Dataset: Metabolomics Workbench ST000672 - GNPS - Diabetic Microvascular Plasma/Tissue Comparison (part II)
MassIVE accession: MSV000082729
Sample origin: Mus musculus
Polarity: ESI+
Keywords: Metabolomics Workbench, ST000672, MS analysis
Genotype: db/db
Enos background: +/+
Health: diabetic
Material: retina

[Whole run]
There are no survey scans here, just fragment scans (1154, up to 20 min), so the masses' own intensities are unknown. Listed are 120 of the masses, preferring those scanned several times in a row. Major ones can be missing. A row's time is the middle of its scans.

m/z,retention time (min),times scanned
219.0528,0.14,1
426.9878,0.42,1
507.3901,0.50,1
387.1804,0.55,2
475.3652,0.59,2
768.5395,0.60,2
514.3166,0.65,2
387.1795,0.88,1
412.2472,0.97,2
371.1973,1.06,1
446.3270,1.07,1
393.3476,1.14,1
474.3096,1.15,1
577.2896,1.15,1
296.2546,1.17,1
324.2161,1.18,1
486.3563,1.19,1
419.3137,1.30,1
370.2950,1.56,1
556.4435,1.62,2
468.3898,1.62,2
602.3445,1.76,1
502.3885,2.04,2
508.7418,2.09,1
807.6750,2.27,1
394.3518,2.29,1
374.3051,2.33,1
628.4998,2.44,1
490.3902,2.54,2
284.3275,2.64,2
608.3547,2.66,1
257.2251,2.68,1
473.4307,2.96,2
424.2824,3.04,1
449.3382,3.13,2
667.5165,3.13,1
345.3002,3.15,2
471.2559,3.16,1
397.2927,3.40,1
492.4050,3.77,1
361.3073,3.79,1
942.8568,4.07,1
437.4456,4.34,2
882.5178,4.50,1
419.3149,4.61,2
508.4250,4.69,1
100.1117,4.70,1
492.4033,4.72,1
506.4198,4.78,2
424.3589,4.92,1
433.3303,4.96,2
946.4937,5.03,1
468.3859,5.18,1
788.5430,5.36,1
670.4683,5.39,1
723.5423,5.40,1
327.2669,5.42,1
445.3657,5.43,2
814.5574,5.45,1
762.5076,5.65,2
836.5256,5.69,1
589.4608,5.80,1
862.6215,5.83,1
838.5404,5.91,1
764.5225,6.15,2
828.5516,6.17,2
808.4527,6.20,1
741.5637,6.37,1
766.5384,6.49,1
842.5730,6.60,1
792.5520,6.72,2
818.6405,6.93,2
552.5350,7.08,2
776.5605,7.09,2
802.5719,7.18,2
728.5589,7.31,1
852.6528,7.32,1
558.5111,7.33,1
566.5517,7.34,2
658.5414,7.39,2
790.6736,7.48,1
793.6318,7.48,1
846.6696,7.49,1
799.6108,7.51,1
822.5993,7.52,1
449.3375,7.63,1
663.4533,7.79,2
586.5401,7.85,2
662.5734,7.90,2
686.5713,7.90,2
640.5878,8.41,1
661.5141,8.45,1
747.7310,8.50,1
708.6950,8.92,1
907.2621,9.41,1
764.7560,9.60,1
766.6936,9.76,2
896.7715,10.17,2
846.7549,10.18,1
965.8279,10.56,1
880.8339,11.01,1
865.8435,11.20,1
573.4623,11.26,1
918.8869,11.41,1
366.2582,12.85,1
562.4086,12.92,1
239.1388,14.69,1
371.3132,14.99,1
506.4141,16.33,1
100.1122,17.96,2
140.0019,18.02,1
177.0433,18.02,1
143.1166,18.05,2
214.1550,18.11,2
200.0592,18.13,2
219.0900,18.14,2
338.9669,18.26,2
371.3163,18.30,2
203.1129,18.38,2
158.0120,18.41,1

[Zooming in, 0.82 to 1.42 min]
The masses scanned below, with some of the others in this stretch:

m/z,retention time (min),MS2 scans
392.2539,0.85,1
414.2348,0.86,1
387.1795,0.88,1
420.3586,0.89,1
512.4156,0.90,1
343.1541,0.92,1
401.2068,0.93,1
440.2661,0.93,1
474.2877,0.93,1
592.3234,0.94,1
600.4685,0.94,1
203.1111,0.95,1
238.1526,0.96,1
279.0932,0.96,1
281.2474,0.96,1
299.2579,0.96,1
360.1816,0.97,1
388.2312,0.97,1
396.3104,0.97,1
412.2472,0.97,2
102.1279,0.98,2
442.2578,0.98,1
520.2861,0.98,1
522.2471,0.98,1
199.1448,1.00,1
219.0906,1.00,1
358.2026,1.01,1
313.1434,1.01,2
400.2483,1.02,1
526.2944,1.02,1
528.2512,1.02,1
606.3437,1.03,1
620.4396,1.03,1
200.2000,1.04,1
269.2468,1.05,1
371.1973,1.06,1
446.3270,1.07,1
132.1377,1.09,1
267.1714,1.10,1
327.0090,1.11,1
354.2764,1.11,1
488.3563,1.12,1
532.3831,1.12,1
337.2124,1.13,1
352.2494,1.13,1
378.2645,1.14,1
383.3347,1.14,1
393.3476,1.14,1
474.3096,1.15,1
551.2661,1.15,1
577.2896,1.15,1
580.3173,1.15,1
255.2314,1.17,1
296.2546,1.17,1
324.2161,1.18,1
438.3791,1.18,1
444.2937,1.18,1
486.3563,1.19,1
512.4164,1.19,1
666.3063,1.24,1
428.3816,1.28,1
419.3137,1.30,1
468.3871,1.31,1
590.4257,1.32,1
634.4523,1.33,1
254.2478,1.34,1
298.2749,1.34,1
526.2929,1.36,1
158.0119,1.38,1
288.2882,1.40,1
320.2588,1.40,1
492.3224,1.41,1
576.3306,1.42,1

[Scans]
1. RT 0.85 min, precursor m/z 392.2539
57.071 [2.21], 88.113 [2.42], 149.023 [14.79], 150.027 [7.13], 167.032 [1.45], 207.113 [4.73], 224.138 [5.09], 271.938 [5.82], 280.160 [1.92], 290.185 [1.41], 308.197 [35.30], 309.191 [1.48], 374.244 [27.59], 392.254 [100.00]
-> Likely formula C21H33N3O4 ([M+H]+, ion C21H34N3O4+). (p = 0.94). Likely class: Benzene and substituted derivatives.
Candidates for C21H33N3O4 [M+H]+, with the chance of each:
  0.12 CC(C)(C)C(=O)Nc1cc(NC(=O)C(C)(C)C)c(O)c(NC(=O)C(C)(C)C)c1 (in silico)
  0.88 other
Fragment ions:
  m/z 392.254 C21H34N3O4+ precursor
  m/z 374.244 C21H32N3O3+ loss of H2O
  m/z 308.197 C16H26N3O3+ loss of C5H8O
  m/z 207.113 C11H15N2O2+
  m/z 149.023 C8H5O3+

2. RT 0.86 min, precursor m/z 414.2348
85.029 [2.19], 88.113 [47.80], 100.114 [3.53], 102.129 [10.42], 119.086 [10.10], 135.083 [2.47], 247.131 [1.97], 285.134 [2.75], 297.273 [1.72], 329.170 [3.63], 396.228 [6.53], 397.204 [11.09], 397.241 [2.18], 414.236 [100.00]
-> Elutes with scan 1, and together they fit one molecule, C21H33N3O4, as [M+H]+ there and [M+Na]+ here. So this ion is probably C21H33N3NaO4+.
Fragment ions:
  m/z 414.236 C21H33N3NaO4+ precursor
  m/z 396.228 C21H31N3NaO3+ loss of H2O
  m/z 247.131 C13H20NaO3+
  m/z 119.086 C9H11+
  m/z 102.129 C6H16N+
  m/z 88.113 C5H14N+
  m/z 85.029 C4H5O2+

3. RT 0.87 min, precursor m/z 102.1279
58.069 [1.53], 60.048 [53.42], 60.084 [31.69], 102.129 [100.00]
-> Best ion formula, uncertain: C6H16N+.

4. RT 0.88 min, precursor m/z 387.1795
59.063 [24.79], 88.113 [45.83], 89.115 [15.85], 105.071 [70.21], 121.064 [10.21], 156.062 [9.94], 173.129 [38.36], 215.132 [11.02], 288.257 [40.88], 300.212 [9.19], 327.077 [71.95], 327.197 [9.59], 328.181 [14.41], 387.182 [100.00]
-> Likely formula C22H26O6 ([M+H]+, ion C22H27O6+).

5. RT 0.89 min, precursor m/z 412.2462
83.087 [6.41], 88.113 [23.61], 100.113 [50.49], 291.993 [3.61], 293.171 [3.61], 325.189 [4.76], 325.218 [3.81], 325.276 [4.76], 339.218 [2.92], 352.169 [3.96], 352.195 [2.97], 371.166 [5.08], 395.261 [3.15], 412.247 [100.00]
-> By mass alone: 100.113 C6H14N+, 88.113 C5H14N+, 83.087 C6H11+. Formula candidates: C25H34NO4+ 0.17. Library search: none.

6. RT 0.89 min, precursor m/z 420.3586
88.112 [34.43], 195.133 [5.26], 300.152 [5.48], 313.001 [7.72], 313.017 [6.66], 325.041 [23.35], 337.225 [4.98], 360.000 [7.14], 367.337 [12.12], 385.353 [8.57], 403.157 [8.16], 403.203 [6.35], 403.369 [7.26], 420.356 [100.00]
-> By mass alone: 88.112 C5H14N+. No confident formula. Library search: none.

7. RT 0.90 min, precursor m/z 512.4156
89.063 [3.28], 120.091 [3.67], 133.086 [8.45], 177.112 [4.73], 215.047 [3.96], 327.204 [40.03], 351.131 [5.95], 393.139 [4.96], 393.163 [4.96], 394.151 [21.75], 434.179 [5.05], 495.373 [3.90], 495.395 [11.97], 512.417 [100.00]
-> Best ion formula, uncertain: C26H58NO8+. A better scan would help confirm this.

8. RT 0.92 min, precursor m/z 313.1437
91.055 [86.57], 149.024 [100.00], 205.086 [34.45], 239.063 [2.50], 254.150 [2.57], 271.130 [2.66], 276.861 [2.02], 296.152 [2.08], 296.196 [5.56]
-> [M+H]+ of C19H20O4; probably Benzyl butyl phthalate, CCCCOC(=O)c1ccccc1C(=O)OCc1ccccc1 or a near isomer. (p = 0.80). Likely class: Benzene and substituted derivatives.
Candidates for C19H20O4 [M+H]+, with the chance of each:
  0.45 Benzyl butyl phthalate, CCCCOC(=O)c1ccccc1C(=O)OCc1ccccc1
  0.55 other
Fragment ions:
  m/z 205.086 C12H13O3+
  m/z 149.024 C8H5O3+
  m/z 91.055 C7H7+

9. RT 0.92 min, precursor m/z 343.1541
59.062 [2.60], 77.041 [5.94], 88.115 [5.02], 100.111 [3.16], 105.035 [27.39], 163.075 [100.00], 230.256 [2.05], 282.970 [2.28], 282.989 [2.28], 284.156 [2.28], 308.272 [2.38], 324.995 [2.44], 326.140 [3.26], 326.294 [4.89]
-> [M+H]+ of C20H22O5; probably Di(propylene glycol) dibenzoate, CC(COCC(C)OC(=O)c1ccccc1)OC(=O)c1ccccc1 or a near isomer. A better scan would help confirm this. (p = 0.71).
Candidates for C20H22O5 [M+H]+, with the chance of each:
  0.47 Di(propylene glycol) dibenzoate, CC(COCC(C)OC(=O)c1ccccc1)OC(=O)c1ccccc1
  0.07 3-(3-benzoyloxypropoxy)propyl benzoate, O=C(OCCCOCCCOC(=O)c1ccccc1)c1ccccc1
  0.07 2-(2-benzoyloxypropoxy)propyl benzoate, CC(COC(=O)c1ccccc1)OCC(C)OC(=O)c1ccccc1
  0.39 other
Fragment ions:
  m/z 163.075 C10H11O2+
  m/z 105.035 C7H5O+

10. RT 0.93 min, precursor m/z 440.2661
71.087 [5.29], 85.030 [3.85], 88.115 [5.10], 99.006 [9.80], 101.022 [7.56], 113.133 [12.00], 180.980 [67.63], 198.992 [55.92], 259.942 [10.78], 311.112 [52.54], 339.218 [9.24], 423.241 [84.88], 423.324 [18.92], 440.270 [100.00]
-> [M+NH4]+ of C20H38O7S, probably Docusate, CCCCC(CC)COC(=O)CC(C(=O)OCC(CC)CCCC)S(=O)(=O)O. (p = 0.76). Likely class: Fatty Acyls.
Candidates for C20H38O7S [M+NH4]+, with the chance of each:
  0.76 Docusate, CCCCC(CC)COC(=O)CC(C(=O)OCC(CC)CCCC)S(=O)(=O)O
  0.04 1,4-dioctoxy-1,4-dioxobutane-2-sulfonic acid, CCCCCCCCOC(=O)CC(C(=O)OCCCCCCCC)S(=O)(=O)O
  0.20 other
Fragment ions:
  m/z 440.270 C20H42NO7S+ precursor
  m/z 423.241 C20H39O7S+ loss of NH3
  m/z 339.218 C19H31O5+
  m/z 180.980 C4H5O6S+
  m/z 113.133 C8H17+ (piece *CC(CC)CCCC)
  m/z 71.087 C5H11+

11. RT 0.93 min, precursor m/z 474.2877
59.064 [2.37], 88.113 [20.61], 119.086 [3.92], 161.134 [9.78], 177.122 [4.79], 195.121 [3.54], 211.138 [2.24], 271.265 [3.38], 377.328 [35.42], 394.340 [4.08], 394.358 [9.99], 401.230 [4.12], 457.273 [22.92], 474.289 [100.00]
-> By mass alone: 161.134 C12H17+, 119.086 C9H11+, 88.113 C5H14N+. No confident formula. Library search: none.

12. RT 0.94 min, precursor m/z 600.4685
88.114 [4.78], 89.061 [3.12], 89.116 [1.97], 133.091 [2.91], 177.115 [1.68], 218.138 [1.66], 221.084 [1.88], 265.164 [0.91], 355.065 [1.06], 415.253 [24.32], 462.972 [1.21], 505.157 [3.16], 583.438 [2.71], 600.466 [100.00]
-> Tentatively Polidocanol, CCCCCCCCCCCCOCCOCCOCCOCCOCCOCCOCCOCCOCCO or a related isomer (C30H62O10, [M+NH4]+). (p = 0.64). Likely class: Organooxygen compounds.
Fragment ions:
  m/z 600.466 C30H66NO10+ precursor
  m/z 415.253 C18H39O10+
  m/z 218.138 C10H20NO4+
  m/z 89.061 C4H9O2+

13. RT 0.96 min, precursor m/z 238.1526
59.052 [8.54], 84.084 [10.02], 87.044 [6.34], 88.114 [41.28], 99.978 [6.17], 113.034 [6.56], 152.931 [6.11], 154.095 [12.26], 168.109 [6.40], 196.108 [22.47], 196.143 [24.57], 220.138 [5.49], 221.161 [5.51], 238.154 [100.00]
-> Mass differences fit C2H2O to 196.143. By mass alone: 87.044 C4H7O2+. No confident formula. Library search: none.

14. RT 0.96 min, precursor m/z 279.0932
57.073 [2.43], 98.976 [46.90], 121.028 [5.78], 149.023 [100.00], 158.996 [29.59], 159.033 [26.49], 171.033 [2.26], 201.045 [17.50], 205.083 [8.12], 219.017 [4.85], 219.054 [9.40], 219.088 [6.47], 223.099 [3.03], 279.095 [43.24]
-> Best ion formula, uncertain: C18H16OP+. The call may need more than this one scan. Some main peaks are unassigned, so the spectrum may be mixed.

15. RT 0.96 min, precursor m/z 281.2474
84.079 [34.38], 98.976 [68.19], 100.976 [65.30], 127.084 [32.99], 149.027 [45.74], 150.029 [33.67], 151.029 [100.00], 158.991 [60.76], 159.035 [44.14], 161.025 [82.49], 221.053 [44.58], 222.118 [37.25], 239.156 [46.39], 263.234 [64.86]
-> No confident formula. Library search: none.

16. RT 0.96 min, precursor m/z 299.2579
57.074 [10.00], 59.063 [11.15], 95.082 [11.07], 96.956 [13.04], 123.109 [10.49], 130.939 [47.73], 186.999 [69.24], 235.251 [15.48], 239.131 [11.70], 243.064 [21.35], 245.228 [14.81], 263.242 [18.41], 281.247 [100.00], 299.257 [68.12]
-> Likely formula C18H34O3 ([M+H]+, ion C18H35O3+).

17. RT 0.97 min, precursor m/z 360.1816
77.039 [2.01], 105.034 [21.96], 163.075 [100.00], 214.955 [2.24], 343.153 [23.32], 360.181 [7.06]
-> Elutes with scan 9, and together they fit one molecule, C20H22O5, as [M+H]+ there and [M+NH4]+ here. Tentatively Di(propylene glycol) dibenzoate, CC(COCC(C)OC(=O)c1ccccc1)OC(=O)c1ccccc1 or a related isomer (C20H22O5, [M+NH4]+). (p = 0.58).
Candidates for C20H22O5 [M+NH4]+, with the chance of each:
  0.40 Di(propylene glycol) dibenzoate, CC(COCC(C)OC(=O)c1ccccc1)OC(=O)c1ccccc1
  0.08 3-(3-benzoyloxypropoxy)propyl benzoate, O=C(OCCCOCCCOC(=O)c1ccccc1)c1ccccc1
  0.04 2-(2-benzoyloxypropoxy)propyl benzoate, CC(COC(=O)c1ccccc1)OCC(C)OC(=O)c1ccccc1
  0.03 2-(1-benzoyloxypropan-2-yloxy)propyl benzoate, CC(COC(=O)c1ccccc1)OC(C)COC(=O)c1ccccc1
  0.45 other
Fragment ions:
  m/z 360.181 C20H26NO5+ precursor
  m/z 343.153 C20H23O5+ loss of NH3
  m/z 163.075 C10H11O2+
  m/z 105.034 C7H5O+

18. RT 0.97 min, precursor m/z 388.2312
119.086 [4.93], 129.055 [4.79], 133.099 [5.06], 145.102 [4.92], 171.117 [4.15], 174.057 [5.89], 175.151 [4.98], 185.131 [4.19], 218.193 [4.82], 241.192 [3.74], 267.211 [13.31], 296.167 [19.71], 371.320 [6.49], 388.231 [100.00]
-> By mass alone: 171.117 C13H15+, 145.102 C11H13+, 119.086 C9H11+. No confident formula. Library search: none.

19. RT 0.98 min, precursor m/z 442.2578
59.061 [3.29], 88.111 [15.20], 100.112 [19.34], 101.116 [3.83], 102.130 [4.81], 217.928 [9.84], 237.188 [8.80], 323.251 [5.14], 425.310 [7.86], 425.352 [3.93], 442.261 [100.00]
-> By mass alone: 100.112 C6H14N+, 88.111 C5H14N+, 59.061 C2H7N2+. No confident formula. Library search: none.

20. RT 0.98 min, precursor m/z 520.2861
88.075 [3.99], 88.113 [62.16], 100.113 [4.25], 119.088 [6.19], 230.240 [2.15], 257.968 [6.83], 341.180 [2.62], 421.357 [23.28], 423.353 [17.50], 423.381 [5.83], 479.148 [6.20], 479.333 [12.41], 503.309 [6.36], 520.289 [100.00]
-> By mass alone: 100.113 C6H14N+, 88.113 C5H14N+. No confident formula. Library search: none.

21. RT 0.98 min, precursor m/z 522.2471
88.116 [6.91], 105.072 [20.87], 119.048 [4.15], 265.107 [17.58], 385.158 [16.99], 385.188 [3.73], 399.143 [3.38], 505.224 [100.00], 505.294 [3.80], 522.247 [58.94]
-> Formula candidates: C27H36F3N3O2P+ 0.14. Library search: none.

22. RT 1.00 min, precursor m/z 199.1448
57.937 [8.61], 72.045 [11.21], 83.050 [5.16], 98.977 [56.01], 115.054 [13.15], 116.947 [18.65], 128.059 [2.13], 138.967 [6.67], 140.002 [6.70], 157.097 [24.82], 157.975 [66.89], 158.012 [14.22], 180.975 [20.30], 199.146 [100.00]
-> Mass differences fit C3H6 to 157.097. By mass alone: 83.050 C5H7O+, 72.045 C3H6NO+. No confident formula. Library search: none.

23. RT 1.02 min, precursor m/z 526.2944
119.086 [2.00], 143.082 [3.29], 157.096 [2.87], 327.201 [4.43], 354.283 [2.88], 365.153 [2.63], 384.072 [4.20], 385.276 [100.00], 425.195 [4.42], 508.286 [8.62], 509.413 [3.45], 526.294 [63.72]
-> LPE 22:6, C27H44NO7P, [M+H]+; lysophosphatidylethanolamine by its class-specific fragments.
Fragment ions:
  m/z 526.294 C27H45NO7P+ precursor
  m/z 508.286 C27H43NO6P+ loss of H2O
  m/z 385.276 C25H37O3+

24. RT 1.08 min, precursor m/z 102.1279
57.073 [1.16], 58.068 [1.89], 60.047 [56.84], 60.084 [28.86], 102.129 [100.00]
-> Best ion formula, uncertain: C6H16N+.

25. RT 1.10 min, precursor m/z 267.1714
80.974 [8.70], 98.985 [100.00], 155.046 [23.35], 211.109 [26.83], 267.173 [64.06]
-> Tributyl phosphate, CCCCOP(=O)(OCCCC)OCCCC; C12H27O4P, [M+H]+. No standard was run. (p = 0.92). Likely class: Organic phosphoric acids and derivatives.
Candidates for C12H27O4P [M+H]+, with the chance of each:
  0.92 Tributyl phosphate, CCCCOP(=O)(OCCCC)OCCCC
  0.08 other
Fragment ions:
  m/z 267.173 C12H28O4P+ precursor
  m/z 211.109 C8H20O4P+ (piece *OP(=O)(OCCCC)OCCCC)
  m/z 155.046 C4H12O4P+
  m/z 98.985 H4O4P+
  m/z 80.974 H2O3P+

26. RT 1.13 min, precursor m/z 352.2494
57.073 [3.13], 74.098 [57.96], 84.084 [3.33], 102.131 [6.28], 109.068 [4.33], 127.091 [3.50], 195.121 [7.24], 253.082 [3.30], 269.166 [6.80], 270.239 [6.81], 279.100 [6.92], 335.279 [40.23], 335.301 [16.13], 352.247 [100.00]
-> Best ion formula, uncertain: C20H34NO4+. A better scan would help confirm this.

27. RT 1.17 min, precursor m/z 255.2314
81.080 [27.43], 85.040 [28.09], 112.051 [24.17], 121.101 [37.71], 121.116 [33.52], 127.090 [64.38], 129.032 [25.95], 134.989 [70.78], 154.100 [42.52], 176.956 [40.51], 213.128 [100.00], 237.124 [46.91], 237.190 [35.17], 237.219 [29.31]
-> No confident formula. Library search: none.

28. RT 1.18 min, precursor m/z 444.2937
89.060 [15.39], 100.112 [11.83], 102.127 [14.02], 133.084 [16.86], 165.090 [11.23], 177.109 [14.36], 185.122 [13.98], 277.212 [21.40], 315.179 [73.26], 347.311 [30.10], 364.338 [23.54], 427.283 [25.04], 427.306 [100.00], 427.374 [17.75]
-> Mass differences fit SO3 to 364.338. By mass alone: 100.112 C6H14N+, 89.060 C4H9O2+. Often a marker: 89.060 (polyethylene glycol unit); isomers are possible. No confident formula. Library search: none.

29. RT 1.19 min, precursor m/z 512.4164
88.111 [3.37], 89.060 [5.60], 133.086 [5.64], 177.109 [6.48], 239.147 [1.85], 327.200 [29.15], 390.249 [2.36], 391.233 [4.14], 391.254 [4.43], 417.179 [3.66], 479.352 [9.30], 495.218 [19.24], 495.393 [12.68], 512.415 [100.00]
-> Best ion formula, uncertain: C26H58NO8+. A better scan would help confirm this. (p = 0.71).
Candidates for C26H54O8 [M+NH4]+, with the chance of each:
  0.24 Dodecylheptaglycol, CCCCCCCCCCCCOCCOCCOCCOCCOCCOCCOCCO
  0.76 other
Fragment ions:
  m/z 512.415 C26H58NO8+ precursor
  m/z 495.393 C26H55O8+ loss of NH3
  m/z 327.200 C14H31O8+
  m/z 133.086 C6H13O3+
  m/z 89.060 C4H9O2+

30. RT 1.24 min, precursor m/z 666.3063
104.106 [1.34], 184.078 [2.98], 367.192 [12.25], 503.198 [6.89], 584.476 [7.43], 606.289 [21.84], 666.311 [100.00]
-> Mass differences fit C2H4O2 to 606.289. By mass alone: 104.106 C5H14NO+. No confident formula. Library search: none.

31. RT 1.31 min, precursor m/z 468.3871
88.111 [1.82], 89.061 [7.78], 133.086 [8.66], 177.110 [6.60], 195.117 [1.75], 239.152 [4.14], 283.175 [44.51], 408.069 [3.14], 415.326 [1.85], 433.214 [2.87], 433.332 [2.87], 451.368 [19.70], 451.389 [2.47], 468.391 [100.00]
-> Best ion formula, uncertain: C24H54NO7+. The call may need more than this one scan. (p = 0.69).
Fragment ions:
  m/z 468.391 C24H54NO7+ precursor
  m/z 283.175 C12H27O7+

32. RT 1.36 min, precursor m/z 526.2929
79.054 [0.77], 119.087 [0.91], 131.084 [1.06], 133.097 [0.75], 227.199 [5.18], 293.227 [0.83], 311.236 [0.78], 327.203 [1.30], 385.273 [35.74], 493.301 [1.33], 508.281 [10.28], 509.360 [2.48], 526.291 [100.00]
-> Fragments are those of a lysophosphatidylethanolamine. Mass fits LPE 22:6, C27H44NO7P, as [M+H]+.
Fragment ions:
  m/z 526.291 C27H45NO7P+ precursor
  m/z 508.281 C27H43NO6P+ loss of H2O
  m/z 385.273 C25H37O3+

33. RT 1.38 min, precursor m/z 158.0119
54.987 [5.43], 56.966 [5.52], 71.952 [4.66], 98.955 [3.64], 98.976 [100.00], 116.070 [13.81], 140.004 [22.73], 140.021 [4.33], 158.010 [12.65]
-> Reads as inorganic or metal-containing ion. (p = 0.80)

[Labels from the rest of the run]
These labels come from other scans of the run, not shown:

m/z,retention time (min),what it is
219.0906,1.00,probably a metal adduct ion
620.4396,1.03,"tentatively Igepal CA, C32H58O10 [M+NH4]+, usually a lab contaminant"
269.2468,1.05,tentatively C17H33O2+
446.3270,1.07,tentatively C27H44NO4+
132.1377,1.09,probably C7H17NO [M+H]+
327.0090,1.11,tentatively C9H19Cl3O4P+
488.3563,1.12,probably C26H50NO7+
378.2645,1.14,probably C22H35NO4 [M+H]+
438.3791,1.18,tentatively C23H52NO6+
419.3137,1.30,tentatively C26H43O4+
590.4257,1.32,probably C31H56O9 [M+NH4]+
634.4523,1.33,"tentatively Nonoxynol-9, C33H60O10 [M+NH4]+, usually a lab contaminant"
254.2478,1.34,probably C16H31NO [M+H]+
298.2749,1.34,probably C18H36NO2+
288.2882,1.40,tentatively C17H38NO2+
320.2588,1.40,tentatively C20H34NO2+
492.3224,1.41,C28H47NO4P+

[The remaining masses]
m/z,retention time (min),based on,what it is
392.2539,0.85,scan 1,probably C21H33N3O4 [M+H]+
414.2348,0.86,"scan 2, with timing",probably [M+Na]+ of the molecule that gives 392.2539 (C21H33N3O4)
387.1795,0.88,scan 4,probably C22H26O6 [M+H]+
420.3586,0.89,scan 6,unknown
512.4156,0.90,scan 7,"tentatively C26H58NO8+, in a PEG-type series, so probably a contaminant"
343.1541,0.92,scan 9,"likely Di(propylene glycol) dibenzoate or an isomer, C20H22O5 [M+H]+, usually a lab contaminant"
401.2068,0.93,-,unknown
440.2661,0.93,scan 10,"likely Docusate, C20H38O7S [M+NH4]+, usually a lab contaminant"
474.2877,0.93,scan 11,unknown
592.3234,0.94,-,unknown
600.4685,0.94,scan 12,"tentatively Polidocanol or an isomer, C30H62O10 [M+NH4]+, usually a lab contaminant"
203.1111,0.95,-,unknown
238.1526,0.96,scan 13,unknown
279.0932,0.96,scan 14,tentatively C18H16OP+ (the spectrum may be mixed)
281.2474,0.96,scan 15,unknown
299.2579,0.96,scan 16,probably C18H34O3 [M+H]+
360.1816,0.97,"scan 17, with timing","probably [M+NH4]+ of the molecule that gives 343.1541 (likely Di(propylene glycol) dibenzoate or an isomer), usually a lab contaminant"
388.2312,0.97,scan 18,unknown
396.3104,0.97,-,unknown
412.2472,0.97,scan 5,unknown
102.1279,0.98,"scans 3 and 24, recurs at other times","tentatively C6H16N+ (perhaps background, or a peak's tail)"
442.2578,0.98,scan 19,unknown
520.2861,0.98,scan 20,unknown
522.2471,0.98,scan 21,unknown
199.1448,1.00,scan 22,unknown
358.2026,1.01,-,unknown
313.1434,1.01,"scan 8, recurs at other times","likely Benzyl butyl phthalate or an isomer, C19H20O4 [M+H]+, usually a lab contaminant (perhaps background, or a peak's tail)"
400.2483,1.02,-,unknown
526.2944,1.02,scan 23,"LPE 22:6, C27H44NO7P [M+H]+"
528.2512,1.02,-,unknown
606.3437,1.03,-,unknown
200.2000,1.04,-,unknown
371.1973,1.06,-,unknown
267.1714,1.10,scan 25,"Tributyl phosphate, C12H27O4P [M+H]+, usually a lab contaminant"
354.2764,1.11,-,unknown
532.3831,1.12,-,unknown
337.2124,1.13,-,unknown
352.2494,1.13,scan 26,tentatively C20H34NO4+
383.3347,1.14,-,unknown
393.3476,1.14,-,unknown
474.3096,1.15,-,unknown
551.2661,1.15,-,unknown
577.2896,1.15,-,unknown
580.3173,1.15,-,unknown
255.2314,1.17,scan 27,unknown
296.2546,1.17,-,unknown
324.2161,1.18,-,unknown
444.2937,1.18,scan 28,unknown
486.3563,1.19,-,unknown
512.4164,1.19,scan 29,"tentatively C26H58NO8+, in a PEG-type series, so probably a contaminant"
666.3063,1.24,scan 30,unknown
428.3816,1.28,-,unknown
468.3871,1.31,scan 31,"tentatively C24H54NO7+, in a PEG-type series, so probably a contaminant"
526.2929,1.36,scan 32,"LPE 22:6, C27H44NO7P [M+H]+"
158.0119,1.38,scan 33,probably an inorganic or metal-containing ion
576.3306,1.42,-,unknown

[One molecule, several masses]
- At 0.85 min, 2 masses probably come from one molecule, C21H33N3O4: 392.2539 [M+H]+ and 414.2348 [M+Na]+.
- At 0.92 min, 2 masses probably come from one molecule, likely Di(propylene glycol) dibenzoate or an isomer (C20H22O5), usually a lab contaminant: 343.1541 [M+H]+ and 360.1816 [M+NH4]+.